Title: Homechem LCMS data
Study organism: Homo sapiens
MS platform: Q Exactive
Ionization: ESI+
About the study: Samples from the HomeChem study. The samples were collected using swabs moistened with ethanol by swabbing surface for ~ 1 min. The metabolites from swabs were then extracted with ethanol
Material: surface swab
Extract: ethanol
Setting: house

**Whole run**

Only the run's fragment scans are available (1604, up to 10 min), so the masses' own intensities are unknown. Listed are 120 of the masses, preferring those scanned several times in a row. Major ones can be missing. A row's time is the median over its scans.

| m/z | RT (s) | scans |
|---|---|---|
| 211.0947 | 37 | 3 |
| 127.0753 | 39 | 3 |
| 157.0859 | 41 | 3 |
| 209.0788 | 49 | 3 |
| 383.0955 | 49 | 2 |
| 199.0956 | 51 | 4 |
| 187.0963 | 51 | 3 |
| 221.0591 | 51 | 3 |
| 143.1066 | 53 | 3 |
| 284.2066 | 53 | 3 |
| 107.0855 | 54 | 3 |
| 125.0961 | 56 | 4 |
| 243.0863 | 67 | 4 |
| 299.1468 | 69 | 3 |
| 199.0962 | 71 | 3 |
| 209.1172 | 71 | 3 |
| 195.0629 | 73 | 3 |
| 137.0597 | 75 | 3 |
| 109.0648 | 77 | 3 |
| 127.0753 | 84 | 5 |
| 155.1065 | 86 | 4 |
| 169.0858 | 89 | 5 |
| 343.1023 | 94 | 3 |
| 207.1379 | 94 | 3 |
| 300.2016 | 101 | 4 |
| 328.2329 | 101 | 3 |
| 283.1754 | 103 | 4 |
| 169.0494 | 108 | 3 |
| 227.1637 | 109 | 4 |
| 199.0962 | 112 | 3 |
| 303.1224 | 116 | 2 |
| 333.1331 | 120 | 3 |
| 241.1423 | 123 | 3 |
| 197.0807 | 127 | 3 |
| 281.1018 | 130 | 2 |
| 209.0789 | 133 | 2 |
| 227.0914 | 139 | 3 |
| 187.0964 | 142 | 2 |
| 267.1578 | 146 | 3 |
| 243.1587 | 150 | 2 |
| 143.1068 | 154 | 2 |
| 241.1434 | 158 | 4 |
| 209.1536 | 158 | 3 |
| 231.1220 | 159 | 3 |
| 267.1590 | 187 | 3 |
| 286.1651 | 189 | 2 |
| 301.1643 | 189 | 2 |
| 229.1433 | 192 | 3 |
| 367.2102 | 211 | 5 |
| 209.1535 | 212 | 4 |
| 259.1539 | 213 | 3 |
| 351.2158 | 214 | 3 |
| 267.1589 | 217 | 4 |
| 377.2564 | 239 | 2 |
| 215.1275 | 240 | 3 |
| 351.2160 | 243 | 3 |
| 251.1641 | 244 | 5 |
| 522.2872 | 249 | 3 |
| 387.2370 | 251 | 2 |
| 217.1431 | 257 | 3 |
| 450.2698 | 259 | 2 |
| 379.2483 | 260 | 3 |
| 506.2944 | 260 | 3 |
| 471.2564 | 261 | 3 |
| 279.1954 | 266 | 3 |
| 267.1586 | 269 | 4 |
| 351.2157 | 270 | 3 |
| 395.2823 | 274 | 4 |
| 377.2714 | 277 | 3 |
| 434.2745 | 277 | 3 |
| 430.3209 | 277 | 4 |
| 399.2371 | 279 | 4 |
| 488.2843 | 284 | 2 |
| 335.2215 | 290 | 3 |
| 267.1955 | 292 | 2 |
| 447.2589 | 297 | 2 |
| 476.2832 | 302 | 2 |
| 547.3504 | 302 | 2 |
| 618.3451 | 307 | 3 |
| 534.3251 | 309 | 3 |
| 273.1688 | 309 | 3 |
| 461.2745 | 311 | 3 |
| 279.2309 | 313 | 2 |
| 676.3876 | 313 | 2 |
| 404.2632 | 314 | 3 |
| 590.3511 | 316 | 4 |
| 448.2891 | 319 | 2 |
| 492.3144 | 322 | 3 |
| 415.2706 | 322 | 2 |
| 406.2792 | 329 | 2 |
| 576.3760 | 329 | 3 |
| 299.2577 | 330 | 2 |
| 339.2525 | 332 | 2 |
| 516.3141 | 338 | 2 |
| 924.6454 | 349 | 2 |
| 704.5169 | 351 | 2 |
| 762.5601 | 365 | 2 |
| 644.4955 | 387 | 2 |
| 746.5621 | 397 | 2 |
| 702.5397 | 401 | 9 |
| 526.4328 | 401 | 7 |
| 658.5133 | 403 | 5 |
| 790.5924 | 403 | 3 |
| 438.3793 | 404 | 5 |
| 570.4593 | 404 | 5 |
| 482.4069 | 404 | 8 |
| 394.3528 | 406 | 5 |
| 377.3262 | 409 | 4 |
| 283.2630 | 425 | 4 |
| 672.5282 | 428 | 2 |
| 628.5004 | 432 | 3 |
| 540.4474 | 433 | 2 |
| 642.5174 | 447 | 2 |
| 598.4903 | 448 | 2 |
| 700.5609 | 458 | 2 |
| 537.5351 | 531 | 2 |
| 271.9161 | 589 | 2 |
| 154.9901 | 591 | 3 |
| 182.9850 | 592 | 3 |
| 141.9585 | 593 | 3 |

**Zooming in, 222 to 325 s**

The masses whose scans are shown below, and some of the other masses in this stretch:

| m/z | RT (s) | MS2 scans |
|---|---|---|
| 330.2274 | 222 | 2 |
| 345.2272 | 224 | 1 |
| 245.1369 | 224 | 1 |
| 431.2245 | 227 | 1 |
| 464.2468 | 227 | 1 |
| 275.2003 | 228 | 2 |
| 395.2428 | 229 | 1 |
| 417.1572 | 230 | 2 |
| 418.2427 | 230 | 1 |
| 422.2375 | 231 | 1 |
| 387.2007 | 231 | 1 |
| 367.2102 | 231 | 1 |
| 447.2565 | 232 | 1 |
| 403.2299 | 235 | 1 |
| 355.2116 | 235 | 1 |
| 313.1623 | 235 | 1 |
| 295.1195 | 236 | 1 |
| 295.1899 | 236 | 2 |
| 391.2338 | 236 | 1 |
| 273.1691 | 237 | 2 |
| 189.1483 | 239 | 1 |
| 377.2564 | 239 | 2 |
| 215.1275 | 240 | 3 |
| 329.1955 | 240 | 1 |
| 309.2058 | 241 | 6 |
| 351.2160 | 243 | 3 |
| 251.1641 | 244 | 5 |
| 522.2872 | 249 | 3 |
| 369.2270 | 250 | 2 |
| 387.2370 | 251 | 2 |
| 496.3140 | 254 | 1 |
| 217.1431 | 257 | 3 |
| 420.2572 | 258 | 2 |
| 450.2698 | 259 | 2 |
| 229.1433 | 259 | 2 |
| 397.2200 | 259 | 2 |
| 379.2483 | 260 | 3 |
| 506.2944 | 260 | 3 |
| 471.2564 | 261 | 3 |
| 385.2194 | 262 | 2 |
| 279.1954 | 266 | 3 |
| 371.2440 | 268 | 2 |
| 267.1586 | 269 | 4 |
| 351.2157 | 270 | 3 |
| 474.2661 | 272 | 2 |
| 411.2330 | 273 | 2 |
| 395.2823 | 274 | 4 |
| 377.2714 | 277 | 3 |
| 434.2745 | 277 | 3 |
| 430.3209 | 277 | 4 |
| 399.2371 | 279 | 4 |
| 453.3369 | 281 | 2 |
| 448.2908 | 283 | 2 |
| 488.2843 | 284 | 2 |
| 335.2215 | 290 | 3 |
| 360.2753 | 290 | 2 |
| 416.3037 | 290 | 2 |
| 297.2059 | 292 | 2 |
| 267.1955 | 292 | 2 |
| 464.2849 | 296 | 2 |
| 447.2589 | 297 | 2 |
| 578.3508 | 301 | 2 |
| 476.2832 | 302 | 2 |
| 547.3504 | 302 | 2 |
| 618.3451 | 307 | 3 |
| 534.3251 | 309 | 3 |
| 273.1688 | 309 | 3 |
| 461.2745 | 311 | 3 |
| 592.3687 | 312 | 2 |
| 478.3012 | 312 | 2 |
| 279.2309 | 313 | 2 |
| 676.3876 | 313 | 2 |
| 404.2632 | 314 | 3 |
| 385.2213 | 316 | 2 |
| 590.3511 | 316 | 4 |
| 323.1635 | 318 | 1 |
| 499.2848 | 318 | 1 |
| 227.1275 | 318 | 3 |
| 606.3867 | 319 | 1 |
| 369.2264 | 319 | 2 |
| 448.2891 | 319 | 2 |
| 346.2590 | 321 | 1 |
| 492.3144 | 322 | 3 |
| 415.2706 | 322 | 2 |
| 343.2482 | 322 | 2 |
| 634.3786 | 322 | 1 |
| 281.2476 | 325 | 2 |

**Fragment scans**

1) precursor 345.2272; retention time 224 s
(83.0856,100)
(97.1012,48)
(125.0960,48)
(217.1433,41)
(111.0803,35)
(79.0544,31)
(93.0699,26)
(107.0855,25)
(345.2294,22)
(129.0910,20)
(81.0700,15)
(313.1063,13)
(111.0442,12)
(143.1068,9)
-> Best ion formula, uncertain: C18H33O6+.
Peak formulas, by exact mass: 79.0544 C6H7+; 81.0700 C6H9+; 83.0856 C6H11+; 93.0699 C7H9+; 97.1012 C7H13+; 107.0855 C8H11+; 111.0442 C6H7O2+; 111.0803 C7H11O+; 129.0910 C7H13O2+; 143.1068 C8H15O2+; 217.1433 C11H21O4+; 345.2294 precursor

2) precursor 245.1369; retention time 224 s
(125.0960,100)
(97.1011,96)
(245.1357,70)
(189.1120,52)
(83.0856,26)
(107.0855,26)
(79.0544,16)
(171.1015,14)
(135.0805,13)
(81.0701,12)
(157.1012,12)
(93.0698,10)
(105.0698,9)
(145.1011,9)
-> Composition C10H22NaO5+; not identified further. Possibly formed in the source. (p = 0.96).
Peak formulas, by exact mass: 79.0544 C6H7+; 81.0701 C6H9+; 83.0856 C6H11+; 93.0698 C7H9+; 97.1011 C7H13+; 105.0698 C8H9+; 107.0855 C8H11+; 171.1015 C9H15O3+; 189.1120 C9H17O4+; 245.1357 precursor

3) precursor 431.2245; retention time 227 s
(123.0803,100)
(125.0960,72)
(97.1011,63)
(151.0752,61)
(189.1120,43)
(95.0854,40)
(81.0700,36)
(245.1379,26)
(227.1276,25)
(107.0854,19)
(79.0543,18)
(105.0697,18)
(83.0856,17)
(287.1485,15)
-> By mass alone: 123.0803 C8H11O+, 107.0854 C8H11+, 105.0697 C8H9+, 97.1011 C7H13+, 95.0854 C7H11+, 83.0856 C6H11+, 81.0700 C6H9+, 79.0543 C6H7+. Ranked ion formulas (unconfirmed): C19H36NaO9+ 0.19.

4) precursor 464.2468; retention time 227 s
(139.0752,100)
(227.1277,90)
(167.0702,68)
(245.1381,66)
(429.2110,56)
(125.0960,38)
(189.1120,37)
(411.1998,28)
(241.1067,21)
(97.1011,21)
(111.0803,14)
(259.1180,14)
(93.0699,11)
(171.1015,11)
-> Best ion formula, uncertain: C21H38NO10+.
Peak formulas, by exact mass: 93.0699 C7H9+; 97.1011 C7H13+; 111.0803 C7H11O+; 139.0752 C8H11O2+; 167.0702 C9H11O3+; 171.1015 C9H15O3+; 189.1120 C9H17O4+; 227.1277 C12H19O4+; 241.1067 C12H17O5+; 245.1381 C12H21O5+; 259.1180 C12H19O6+; 411.1998 C21H31O8+ (2 H2O + NH3 lost); 429.2110 C21H33O9+ (H2O + NH3 lost)

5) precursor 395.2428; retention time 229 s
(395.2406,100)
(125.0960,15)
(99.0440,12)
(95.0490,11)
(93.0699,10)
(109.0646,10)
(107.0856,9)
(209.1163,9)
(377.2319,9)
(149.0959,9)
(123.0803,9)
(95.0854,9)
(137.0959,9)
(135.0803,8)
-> Best ion formula, uncertain: C22H35O6+. (p = 0.67).
Peak formulas, by exact mass: 93.0699 C7H9+; 95.0490 C6H7O+; 95.0854 C7H11+; 99.0440 C5H7O2+; 107.0856 C8H11+; 109.0646 C7H9O+; 123.0803 C8H11O+; 137.0959 C9H13O+; 149.0959 C10H13O+; 209.1163 C12H17O3+; 377.2319 C22H33O5+ (H2O lost); 395.2406 precursor

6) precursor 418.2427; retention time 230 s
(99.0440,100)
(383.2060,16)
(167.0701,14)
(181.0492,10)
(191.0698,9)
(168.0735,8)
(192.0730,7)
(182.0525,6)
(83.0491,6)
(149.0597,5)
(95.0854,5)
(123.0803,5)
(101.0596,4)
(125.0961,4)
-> Losses from the precursor: H2O + NH3 to 383.2060. By mass alone: 99.0440 C5H7O2+, 83.0491 C5H7O+. Ranked ion formulas (unconfirmed): C20H36NO8+ 0.49.

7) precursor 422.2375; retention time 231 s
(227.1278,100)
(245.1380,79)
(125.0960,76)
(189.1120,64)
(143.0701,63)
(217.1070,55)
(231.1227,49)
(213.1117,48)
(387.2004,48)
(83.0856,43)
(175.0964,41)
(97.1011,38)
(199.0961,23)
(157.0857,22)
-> Best ion formula, uncertain: C19H36NO9+.
Peak formulas, by exact mass: 83.0856 C6H11+; 97.1011 C7H13+; 143.0701 C7H11O3+; 157.0857 C8H13O3+; 175.0964 C8H15O4+; 189.1120 C9H17O4+; 199.0961 C10H15O4+; 213.1117 C11H17O4+; 217.1070 C10H17O5+; 227.1278 C12H19O4+; 231.1227 C11H19O5+; 245.1380 C12H21O5+; 387.2004 C19H31O8+ (H2O + NH3 lost)

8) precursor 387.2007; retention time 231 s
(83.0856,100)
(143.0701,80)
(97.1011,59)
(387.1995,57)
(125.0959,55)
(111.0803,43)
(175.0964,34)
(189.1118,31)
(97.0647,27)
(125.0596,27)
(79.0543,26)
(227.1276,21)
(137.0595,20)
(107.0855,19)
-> Ion C19H31O8+, likely [M+H]+ of C19H30O8; structure open. (p = 0.78).
Peak formulas, by exact mass: 79.0543 C6H7+; 83.0856 C6H11+; 97.0647 C6H9O+; 97.1011 C7H13+; 107.0855 C8H11+; 111.0803 C7H11O+; 125.0596 C7H9O2+; 137.0595 C8H9O2+; 143.0701 C7H11O3+; 175.0964 C8H15O4+; 189.1118 C9H17O4+; 227.1276 C12H19O4+; 387.1995 precursor

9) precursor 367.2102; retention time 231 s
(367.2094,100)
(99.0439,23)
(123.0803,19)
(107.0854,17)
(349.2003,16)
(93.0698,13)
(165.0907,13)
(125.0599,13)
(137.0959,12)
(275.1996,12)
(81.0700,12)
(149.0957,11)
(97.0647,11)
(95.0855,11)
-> Best ion formula, uncertain: C20H31O6+. (p = 0.67).
Peak formulas, by exact mass: 81.0700 C6H9+; 93.0698 C7H9+; 95.0855 C7H11+; 97.0647 C6H9O+; 99.0439 C5H7O2+; 107.0854 C8H11+; 123.0803 C8H11O+; 125.0599 C7H9O2+; 137.0959 C9H13O+; 149.0957 C10H13O+; 165.0907 C10H13O2+; 275.1996 C18H27O2+ (C2H4O4 lost); 349.2003 C20H29O5+ (H2O lost); 367.2094 precursor

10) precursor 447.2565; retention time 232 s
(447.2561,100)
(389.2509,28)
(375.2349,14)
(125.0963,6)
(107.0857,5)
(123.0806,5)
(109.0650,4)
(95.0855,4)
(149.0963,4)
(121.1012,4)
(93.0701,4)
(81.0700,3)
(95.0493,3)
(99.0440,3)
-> Ion C20H40NaO9+, likely [M+Na]+ of C20H40O9; structure open. (p = 0.87). Likely class: Carboxylic acids and derivatives. A better scan would help confirm this.
Peak formulas, by exact mass: 81.0700 C6H9+; 93.0701 C7H9+; 95.0493 C6H7O+; 95.0855 C7H11+; 99.0440 C5H7O2+; 107.0857 C8H11+; 109.0650 C7H9O+; 121.1012 C9H13+; 123.0806 C8H11O+; 149.0963 C10H13O+; 375.2349 C17H36NaO7+ (C3H4O2 lost); 389.2509 C18H38NaO7+ (C2H2O2 lost); 447.2561 precursor

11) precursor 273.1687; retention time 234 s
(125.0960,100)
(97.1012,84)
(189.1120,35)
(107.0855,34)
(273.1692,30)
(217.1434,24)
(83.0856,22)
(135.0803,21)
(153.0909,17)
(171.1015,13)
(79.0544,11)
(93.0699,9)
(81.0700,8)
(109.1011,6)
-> Ion C14H25O5+, likely [M+H]+ of C14H24O5; structure open. (p = 0.84).
Peak formulas, by exact mass: 79.0544 C6H7+; 81.0700 C6H9+; 83.0856 C6H11+; 93.0699 C7H9+; 97.1012 C7H13+; 107.0855 C8H11+; 109.1011 C8H13+; 153.0909 C9H13O2+; 171.1015 C9H15O3+; 189.1120 C9H17O4+ (C5H8O lost); 217.1434 C11H21O4+ (C3H4O lost); 273.1692 precursor

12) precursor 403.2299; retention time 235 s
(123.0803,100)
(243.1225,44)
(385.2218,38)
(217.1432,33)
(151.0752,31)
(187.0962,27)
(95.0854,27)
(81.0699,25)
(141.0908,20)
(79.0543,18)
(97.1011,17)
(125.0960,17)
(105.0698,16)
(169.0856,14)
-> By mass alone: 141.0908 C8H13O2+, 123.0803 C8H11O+, 105.0698 C8H9+, 97.1011 C7H13+, 95.0854 C7H11+, 81.0699 C6H9+, 79.0543 C6H7+.

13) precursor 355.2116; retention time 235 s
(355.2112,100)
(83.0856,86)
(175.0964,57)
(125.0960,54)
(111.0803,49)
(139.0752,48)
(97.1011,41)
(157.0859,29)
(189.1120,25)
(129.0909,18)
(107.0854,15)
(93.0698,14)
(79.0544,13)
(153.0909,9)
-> Best ion formula, uncertain: C19H31O6+. (p = 0.88).
Peak formulas, by exact mass: 79.0544 C6H7+; 83.0856 C6H11+; 93.0698 C7H9+; 97.1011 C7H13+; 107.0854 C8H11+; 111.0803 C7H11O+; 129.0909 C7H13O2+; 139.0752 C8H11O2+; 153.0909 C9H13O2+; 157.0859 C8H13O3+; 175.0964 C8H15O4+; 189.1120 C9H17O4+; 355.2112 precursor

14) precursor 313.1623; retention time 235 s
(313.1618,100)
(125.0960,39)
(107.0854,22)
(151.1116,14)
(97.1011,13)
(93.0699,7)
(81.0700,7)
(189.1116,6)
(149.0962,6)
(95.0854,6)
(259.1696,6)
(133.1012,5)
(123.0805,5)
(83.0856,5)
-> Best ion formula, uncertain: C14H26NaO6+. This ion alone may not settle the call. (p = 0.64).
Peak formulas, by exact mass: 81.0700 C6H9+; 83.0856 C6H11+; 93.0699 C7H9+; 95.0854 C7H11+; 97.1011 C7H13+; 107.0854 C8H11+; 123.0805 C8H11O+; 133.1012 C10H13+; 149.0962 C10H13O+; 151.1116 C10H15O+; 189.1116 C9H17O4+; 313.1618 precursor

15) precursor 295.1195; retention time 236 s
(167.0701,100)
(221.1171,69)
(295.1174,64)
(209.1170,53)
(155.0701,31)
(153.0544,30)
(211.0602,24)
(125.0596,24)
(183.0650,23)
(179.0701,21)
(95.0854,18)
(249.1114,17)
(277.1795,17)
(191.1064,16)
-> Best ion formula, uncertain: C15H19O6+. (p = 0.79).
Chance of each structure for C15H18O6 [M+H]+: Tutin, C=C(C)C1C2OC(=O)C1C1(O)C3OC3C3(CO3)C1(C)C2O: 0.12; Corianin, C=C(C)C1C2OC(=O)C1C1(O)C3OC3C3(O)COC2C31C: 0.04; other: 0.84
Peak formulas, by exact mass: 95.0854 C7H11+; 125.0596 C7H9O2+; 153.0544 C8H9O3+; 155.0701 C8H11O3+; 167.0701 C9H11O3+; 179.0701 C10H11O3+; 183.0650 C9H11O4+; 191.1064 C12H15O2+; 209.1170 C12H17O3+ (C3H2O3 lost); 211.0602 C10H11O5+ (C5H8O lost); 221.1171 C13H17O3+ (C2H2O3 lost); 249.1114 C14H17O4+ (CH2O2 lost); 295.1174 precursor

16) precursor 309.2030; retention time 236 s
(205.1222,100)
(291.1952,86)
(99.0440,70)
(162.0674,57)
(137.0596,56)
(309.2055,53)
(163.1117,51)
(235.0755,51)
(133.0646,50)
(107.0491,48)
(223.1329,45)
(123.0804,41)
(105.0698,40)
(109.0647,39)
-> By mass alone: 109.0647 C7H9O+, 107.0491 C7H7O+, 105.0698 C8H9+, 99.0440 C5H7O2+.

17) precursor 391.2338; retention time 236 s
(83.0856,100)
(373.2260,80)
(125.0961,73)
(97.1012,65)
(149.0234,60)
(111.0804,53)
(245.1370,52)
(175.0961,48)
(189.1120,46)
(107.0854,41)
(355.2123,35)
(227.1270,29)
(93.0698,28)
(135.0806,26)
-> Best ion formula, uncertain: C19H35O8+.
Peak formulas, by exact mass: 83.0856 C6H11+; 93.0698 C7H9+; 97.1012 C7H13+; 107.0854 C8H11+; 111.0804 C7H11O+; 149.0234 C8H5O3+; 175.0961 C8H15O4+; 189.1120 C9H17O4+; 227.1270 C12H19O4+; 355.2123 C19H31O6+ (2 H2O lost)

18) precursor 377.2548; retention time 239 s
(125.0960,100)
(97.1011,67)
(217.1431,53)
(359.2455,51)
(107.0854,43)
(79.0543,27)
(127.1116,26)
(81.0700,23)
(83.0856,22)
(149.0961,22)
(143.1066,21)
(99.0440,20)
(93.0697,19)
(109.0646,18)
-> By mass alone: 149.0961 C10H13O+, 143.1066 C8H15O2+, 127.1116 C8H15O+, 109.0646 C7H9O+, 107.0854 C8H11+, 99.0440 C5H7O2+, 97.1011 C7H13+, 93.0697 C7H9+, 83.0856 C6H11+, 81.0700 C6H9+, 79.0543 C6H7+. Ranked ion formulas (unconfirmed): C19H37O7+ 0.41.

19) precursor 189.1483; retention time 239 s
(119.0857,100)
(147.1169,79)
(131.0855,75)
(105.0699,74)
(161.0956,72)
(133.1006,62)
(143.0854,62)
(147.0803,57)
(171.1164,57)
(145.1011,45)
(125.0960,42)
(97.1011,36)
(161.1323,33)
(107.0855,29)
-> Ion C10H21O3+, likely [M+H]+ of C10H20O3; structure open.

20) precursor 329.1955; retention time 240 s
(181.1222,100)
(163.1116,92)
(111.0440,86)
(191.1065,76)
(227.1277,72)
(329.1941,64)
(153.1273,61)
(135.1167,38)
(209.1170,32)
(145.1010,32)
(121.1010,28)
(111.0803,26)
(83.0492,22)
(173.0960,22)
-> Ranked ion formulas (unconfirmed): C17H29O6+ 0.85. Assuming C17H29O6+: fragment formulas: 227.1277 C12H19O4+, 209.1170 C12H17O3+, 181.1222 C11H17O2+, 173.0960 C12H13O+, 163.1116 C11H15O+, 153.1273 C10H17O+, 145.1010 C11H13+, 135.1167 C10H15+, 121.1010 C9H13+, 111.0803 C7H11O+, 111.0440 C6H7O2+, 83.0492 C5H7O+.

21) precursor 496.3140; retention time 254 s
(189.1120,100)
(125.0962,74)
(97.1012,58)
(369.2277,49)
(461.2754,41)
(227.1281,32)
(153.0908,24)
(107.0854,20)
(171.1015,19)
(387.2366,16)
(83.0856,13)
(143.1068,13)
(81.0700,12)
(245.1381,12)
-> Ion C23H46NO10+, likely [M+NH4]+ of C23H42O10; structure open. (p = 0.92).
Peak formulas, by exact mass: 81.0700 C6H9+; 83.0856 C6H11+; 97.1012 C7H13+; 107.0854 C8H11+; 143.1068 C8H15O2+; 153.0908 C9H13O2+; 171.1015 C9H15O3+; 189.1120 C9H17O4+; 227.1281 C12H19O4+; 245.1381 C12H21O5+; 369.2277 C20H33O6+; 387.2366 C20H35O7+; 461.2754 C23H41O9+ (H2O + NH3 lost)

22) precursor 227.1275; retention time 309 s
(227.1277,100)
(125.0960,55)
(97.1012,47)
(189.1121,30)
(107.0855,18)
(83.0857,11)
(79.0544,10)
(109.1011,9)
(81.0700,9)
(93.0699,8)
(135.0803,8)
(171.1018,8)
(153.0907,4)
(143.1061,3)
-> Composition C12H19O4+; not identified further. (p = 1.00).
Peak formulas, by exact mass: 79.0544 C6H7+; 81.0700 C6H9+; 83.0857 C6H11+; 93.0699 C7H9+; 97.1012 C7H13+; 107.0855 C8H11+; 109.1011 C8H13+; 143.1061 C8H15O2+ (C4H4O2 lost); 153.0907 C9H13O2+ (C3H6O2 lost); 171.1018 C9H15O3+ (C3H4O lost); 189.1121 C9H17O4+ (C3H2 lost); 227.1277 precursor

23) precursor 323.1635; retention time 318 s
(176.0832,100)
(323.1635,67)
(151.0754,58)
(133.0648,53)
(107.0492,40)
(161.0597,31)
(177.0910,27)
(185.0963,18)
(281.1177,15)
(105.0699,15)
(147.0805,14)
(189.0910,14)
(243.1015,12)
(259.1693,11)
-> Losses from the precursor: C3H6 to 281.1177. Ranked ion formulas (unconfirmed): C21H23O3+ 0.88. Assuming C21H23O3+: assigned product ions: 281.1177 C18H17O3+, 243.1015 C15H15O3+, 189.0910 C12H13O2+, 185.0963 C13H13O+, 177.0910 C11H13O2+, 161.0597 C10H9O2+, 151.0754 C9H11O2+, 147.0805 C10H11O+, 133.0648 C9H9O+, 107.0492 C7H7O+, 105.0699 C8H9+.

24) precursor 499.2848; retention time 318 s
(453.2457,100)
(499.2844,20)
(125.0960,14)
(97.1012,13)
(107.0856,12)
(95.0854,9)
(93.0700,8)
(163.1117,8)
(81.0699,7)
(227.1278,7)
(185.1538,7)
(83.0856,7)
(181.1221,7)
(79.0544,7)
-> By mass alone: 163.1117 C11H15O+, 107.0856 C8H11+, 97.1012 C7H13+, 95.0854 C7H11+, 93.0700 C7H9+, 83.0856 C6H11+, 81.0699 C6H9+, 79.0544 C6H7+.

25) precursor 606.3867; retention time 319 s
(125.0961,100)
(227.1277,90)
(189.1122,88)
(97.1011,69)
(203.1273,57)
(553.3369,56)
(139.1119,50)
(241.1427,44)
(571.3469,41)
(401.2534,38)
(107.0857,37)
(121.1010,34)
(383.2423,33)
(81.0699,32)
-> Best ion formula, uncertain: C30H56NO11+.
Peak formulas, by exact mass: 81.0699 C6H9+; 97.1011 C7H13+; 107.0857 C8H11+; 121.1010 C9H13+; 139.1119 C9H15O+; 189.1122 C9H17O4+; 203.1273 C10H19O4+; 227.1277 C12H19O4+; 241.1427 C13H21O4+; 383.2423 C21H35O6+; 401.2534 C21H37O7+; 553.3369 C30H49O9+ (2 H2O + NH3 lost); 571.3469 C30H51O10+ (H2O + NH3 lost)

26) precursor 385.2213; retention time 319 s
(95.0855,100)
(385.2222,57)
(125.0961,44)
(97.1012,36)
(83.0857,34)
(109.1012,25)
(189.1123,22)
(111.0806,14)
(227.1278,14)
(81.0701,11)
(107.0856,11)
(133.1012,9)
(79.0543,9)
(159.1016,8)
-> Ranked ion formulas (unconfirmed): C20H33O7+ 0.83. Assuming C20H33O7+: assigned product ions: 227.1278 C12H19O4+, 189.1123 C9H17O4+, 159.1016 C8H15O3+, 133.1012 C10H13+, 111.0806 C7H11O+, 109.1012 C8H13+, 107.0856 C8H11+, 97.1012 C7H13+, 95.0855 C7H11+, 83.0857 C6H11+, 81.0701 C6H9+, 79.0543 C6H7+.

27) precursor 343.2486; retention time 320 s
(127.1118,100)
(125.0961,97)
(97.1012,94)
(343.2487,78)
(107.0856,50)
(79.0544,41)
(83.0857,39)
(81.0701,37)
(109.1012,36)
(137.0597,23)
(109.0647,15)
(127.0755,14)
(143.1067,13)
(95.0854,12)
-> Best ion formula, uncertain: C19H35O5+.
Peak formulas, by exact mass: 79.0544 C6H7+; 81.0701 C6H9+; 83.0857 C6H11+; 95.0854 C7H11+; 97.1012 C7H13+; 107.0856 C8H11+; 109.0647 C7H9O+; 109.1012 C8H13+; 127.0755 C7H11O2+; 127.1118 C8H15O+; 137.0597 C8H9O2+; 143.1067 C8H15O2+; 343.2487 precursor

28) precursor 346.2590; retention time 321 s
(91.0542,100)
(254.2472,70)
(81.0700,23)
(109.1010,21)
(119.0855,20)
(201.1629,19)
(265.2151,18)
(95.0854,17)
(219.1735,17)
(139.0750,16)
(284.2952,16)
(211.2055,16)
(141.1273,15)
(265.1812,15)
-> Composition C18H36NO5+; not identified further. A better scan would help confirm this. (p = 0.92).
Peak formulas, by exact mass: 81.0700 C6H9+; 91.0542 C7H7+; 95.0854 C7H11+; 109.1010 C8H13+; 119.0855 C9H11+; 139.0750 C8H11O2+; 141.1273 C9H17O+; 201.1629 C15H21+; 211.2055 C14H27O+; 219.1735 C15H23O+; 254.2472 C16H32NO+ (C2H4O4 lost); 265.2151 C17H29O2+

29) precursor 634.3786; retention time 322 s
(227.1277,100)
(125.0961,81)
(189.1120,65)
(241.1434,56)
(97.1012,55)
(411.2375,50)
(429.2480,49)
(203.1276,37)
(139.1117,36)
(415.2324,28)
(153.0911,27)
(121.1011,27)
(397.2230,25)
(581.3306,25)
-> Best ion formula, uncertain: C31H56NO12+.
Peak formulas, by exact mass: 97.1012 C7H13+; 121.1011 C9H13+; 139.1117 C9H15O+; 153.0911 C9H13O2+; 189.1120 C9H17O4+; 203.1276 C10H19O4+; 227.1277 C12H19O4+; 241.1434 C13H21O4+; 397.2230 C21H33O7+; 411.2375 C22H35O7+; 415.2324 C21H35O8+; 429.2480 C22H37O8+; 581.3306 C31H49O10+ (2 H2O + NH3 lost)

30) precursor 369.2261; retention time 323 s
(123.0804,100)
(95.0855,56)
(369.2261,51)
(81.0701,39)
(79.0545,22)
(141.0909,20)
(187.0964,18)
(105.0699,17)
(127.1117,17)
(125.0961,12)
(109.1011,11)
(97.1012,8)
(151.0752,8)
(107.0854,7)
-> Best ion formula, uncertain: C20H33O6+. This ion alone may not settle the call. (p = 0.90).
Peak formulas, by exact mass: 79.0545 C6H7+; 81.0701 C6H9+; 95.0855 C7H11+; 97.1012 C7H13+; 105.0699 C8H9+; 107.0854 C8H11+; 109.1011 C8H13+; 123.0804 C8H11O+; 127.1117 C8H15O+; 141.0909 C8H13O2+; 151.0752 C9H11O2+; 187.0964 C9H15O4+; 369.2261 precursor

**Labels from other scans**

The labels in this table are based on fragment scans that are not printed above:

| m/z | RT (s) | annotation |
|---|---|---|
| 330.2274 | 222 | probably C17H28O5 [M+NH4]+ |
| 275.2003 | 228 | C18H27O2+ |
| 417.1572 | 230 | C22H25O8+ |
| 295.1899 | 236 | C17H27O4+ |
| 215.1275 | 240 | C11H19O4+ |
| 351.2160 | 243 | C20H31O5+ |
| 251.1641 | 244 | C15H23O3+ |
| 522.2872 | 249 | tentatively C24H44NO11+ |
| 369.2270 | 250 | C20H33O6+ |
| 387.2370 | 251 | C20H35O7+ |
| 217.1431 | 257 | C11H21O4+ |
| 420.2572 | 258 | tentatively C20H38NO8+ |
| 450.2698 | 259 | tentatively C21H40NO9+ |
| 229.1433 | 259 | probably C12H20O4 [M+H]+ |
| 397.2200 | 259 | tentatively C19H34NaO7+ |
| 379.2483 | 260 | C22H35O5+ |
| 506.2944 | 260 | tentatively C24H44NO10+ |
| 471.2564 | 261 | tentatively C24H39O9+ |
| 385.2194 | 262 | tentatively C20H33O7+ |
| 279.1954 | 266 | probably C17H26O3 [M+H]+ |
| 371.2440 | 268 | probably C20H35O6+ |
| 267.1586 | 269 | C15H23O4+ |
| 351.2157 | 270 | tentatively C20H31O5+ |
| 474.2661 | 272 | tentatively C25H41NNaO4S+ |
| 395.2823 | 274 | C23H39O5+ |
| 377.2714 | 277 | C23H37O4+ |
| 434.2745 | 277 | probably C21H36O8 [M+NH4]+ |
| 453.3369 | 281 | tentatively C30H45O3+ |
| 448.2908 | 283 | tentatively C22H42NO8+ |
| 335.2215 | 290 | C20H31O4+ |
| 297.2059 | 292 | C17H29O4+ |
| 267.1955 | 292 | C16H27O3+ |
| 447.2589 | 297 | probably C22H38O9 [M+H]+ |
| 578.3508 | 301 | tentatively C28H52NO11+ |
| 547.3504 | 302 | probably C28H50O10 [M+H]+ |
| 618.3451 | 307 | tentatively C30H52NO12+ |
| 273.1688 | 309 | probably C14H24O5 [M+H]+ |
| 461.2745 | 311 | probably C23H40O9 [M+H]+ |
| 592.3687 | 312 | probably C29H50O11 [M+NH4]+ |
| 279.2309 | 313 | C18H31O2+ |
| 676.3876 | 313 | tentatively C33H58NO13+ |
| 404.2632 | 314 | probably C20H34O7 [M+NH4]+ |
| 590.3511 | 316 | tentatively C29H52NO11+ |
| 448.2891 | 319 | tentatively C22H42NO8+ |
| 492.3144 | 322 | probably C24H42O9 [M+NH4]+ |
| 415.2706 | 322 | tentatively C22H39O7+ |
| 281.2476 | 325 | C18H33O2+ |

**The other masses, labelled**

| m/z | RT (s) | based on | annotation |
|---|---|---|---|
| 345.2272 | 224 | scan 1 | tentatively C18H33O6+ |
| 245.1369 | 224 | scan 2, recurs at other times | probably C10H22NaO5+ (perhaps background, or a peak's tail) |
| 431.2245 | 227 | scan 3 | no label |
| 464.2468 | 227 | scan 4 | tentatively C21H38NO10+ |
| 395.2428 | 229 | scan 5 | tentatively C22H35O6+ |
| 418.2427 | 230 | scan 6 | no label |
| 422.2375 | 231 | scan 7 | tentatively C19H36NO9+ |
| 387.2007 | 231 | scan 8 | probably C19H30O8 [M+H]+ |
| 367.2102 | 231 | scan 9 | tentatively C20H31O6+ |
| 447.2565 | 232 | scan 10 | probably C20H40O9 [M+Na]+ |
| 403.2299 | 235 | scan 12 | no label |
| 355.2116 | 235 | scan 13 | tentatively C19H31O6+ |
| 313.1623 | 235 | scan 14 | tentatively C14H26NaO6+ |
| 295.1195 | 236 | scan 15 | tentatively C15H19O6+ |
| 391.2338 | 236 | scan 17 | tentatively C19H35O8+ |
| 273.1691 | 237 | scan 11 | probably C14H24O5 [M+H]+ |
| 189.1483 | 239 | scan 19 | probably C10H20O3 [M+H]+ |
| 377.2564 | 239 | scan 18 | no label |
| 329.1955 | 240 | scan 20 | no label |
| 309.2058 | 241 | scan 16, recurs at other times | no label (perhaps background, or a peak's tail) |
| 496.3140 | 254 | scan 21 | probably C23H42O10 [M+NH4]+ |
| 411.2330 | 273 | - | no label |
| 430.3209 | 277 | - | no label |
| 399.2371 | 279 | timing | probably [M+H-H2O]+ of the molecule that gives 434.2745 (C21H36O8) |
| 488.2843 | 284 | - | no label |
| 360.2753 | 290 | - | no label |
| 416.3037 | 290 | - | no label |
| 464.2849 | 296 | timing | probably [M+NH4]+ of the molecule that gives 447.2589 (C22H38O9) |
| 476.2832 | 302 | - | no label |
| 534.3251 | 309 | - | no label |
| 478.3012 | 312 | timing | probably [M+NH4]+ of the molecule that gives 461.2745 (C23H40O9) |
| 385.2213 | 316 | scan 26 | no label |
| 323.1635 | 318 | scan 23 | no label |
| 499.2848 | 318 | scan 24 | no label |
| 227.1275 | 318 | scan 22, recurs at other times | C12H19O4+ (perhaps background, or a peak's tail) |
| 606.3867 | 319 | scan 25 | tentatively C30H56NO11+ |
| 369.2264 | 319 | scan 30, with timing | probably [M+H-H2O]+ of the molecule that gives 404.2632 (C20H34O7) |
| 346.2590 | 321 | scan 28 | probably C18H36NO5+ |
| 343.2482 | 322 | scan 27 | tentatively C19H35O5+ |
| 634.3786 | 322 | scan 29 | tentatively C31H56NO12+ |

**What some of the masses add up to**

- At 277 s, 2 masses probably come from one molecule, C21H36O8: 434.2745 [M+NH4]+ and 399.2371 [M+H-H2O]+.
- At 297 s, 2 masses probably come from one molecule, C22H38O9: 447.2589 [M+H]+ and 464.2849 [M+NH4]+.
- At 311 s, 2 masses probably come from one molecule, C23H40O9: 461.2745 [M+H]+ and 478.3012 [M+NH4]+.
- At 314 s, 2 masses probably come from one molecule, C20H34O7: 404.2632 [M+NH4]+ and 369.2264 [M+H-H2O]+.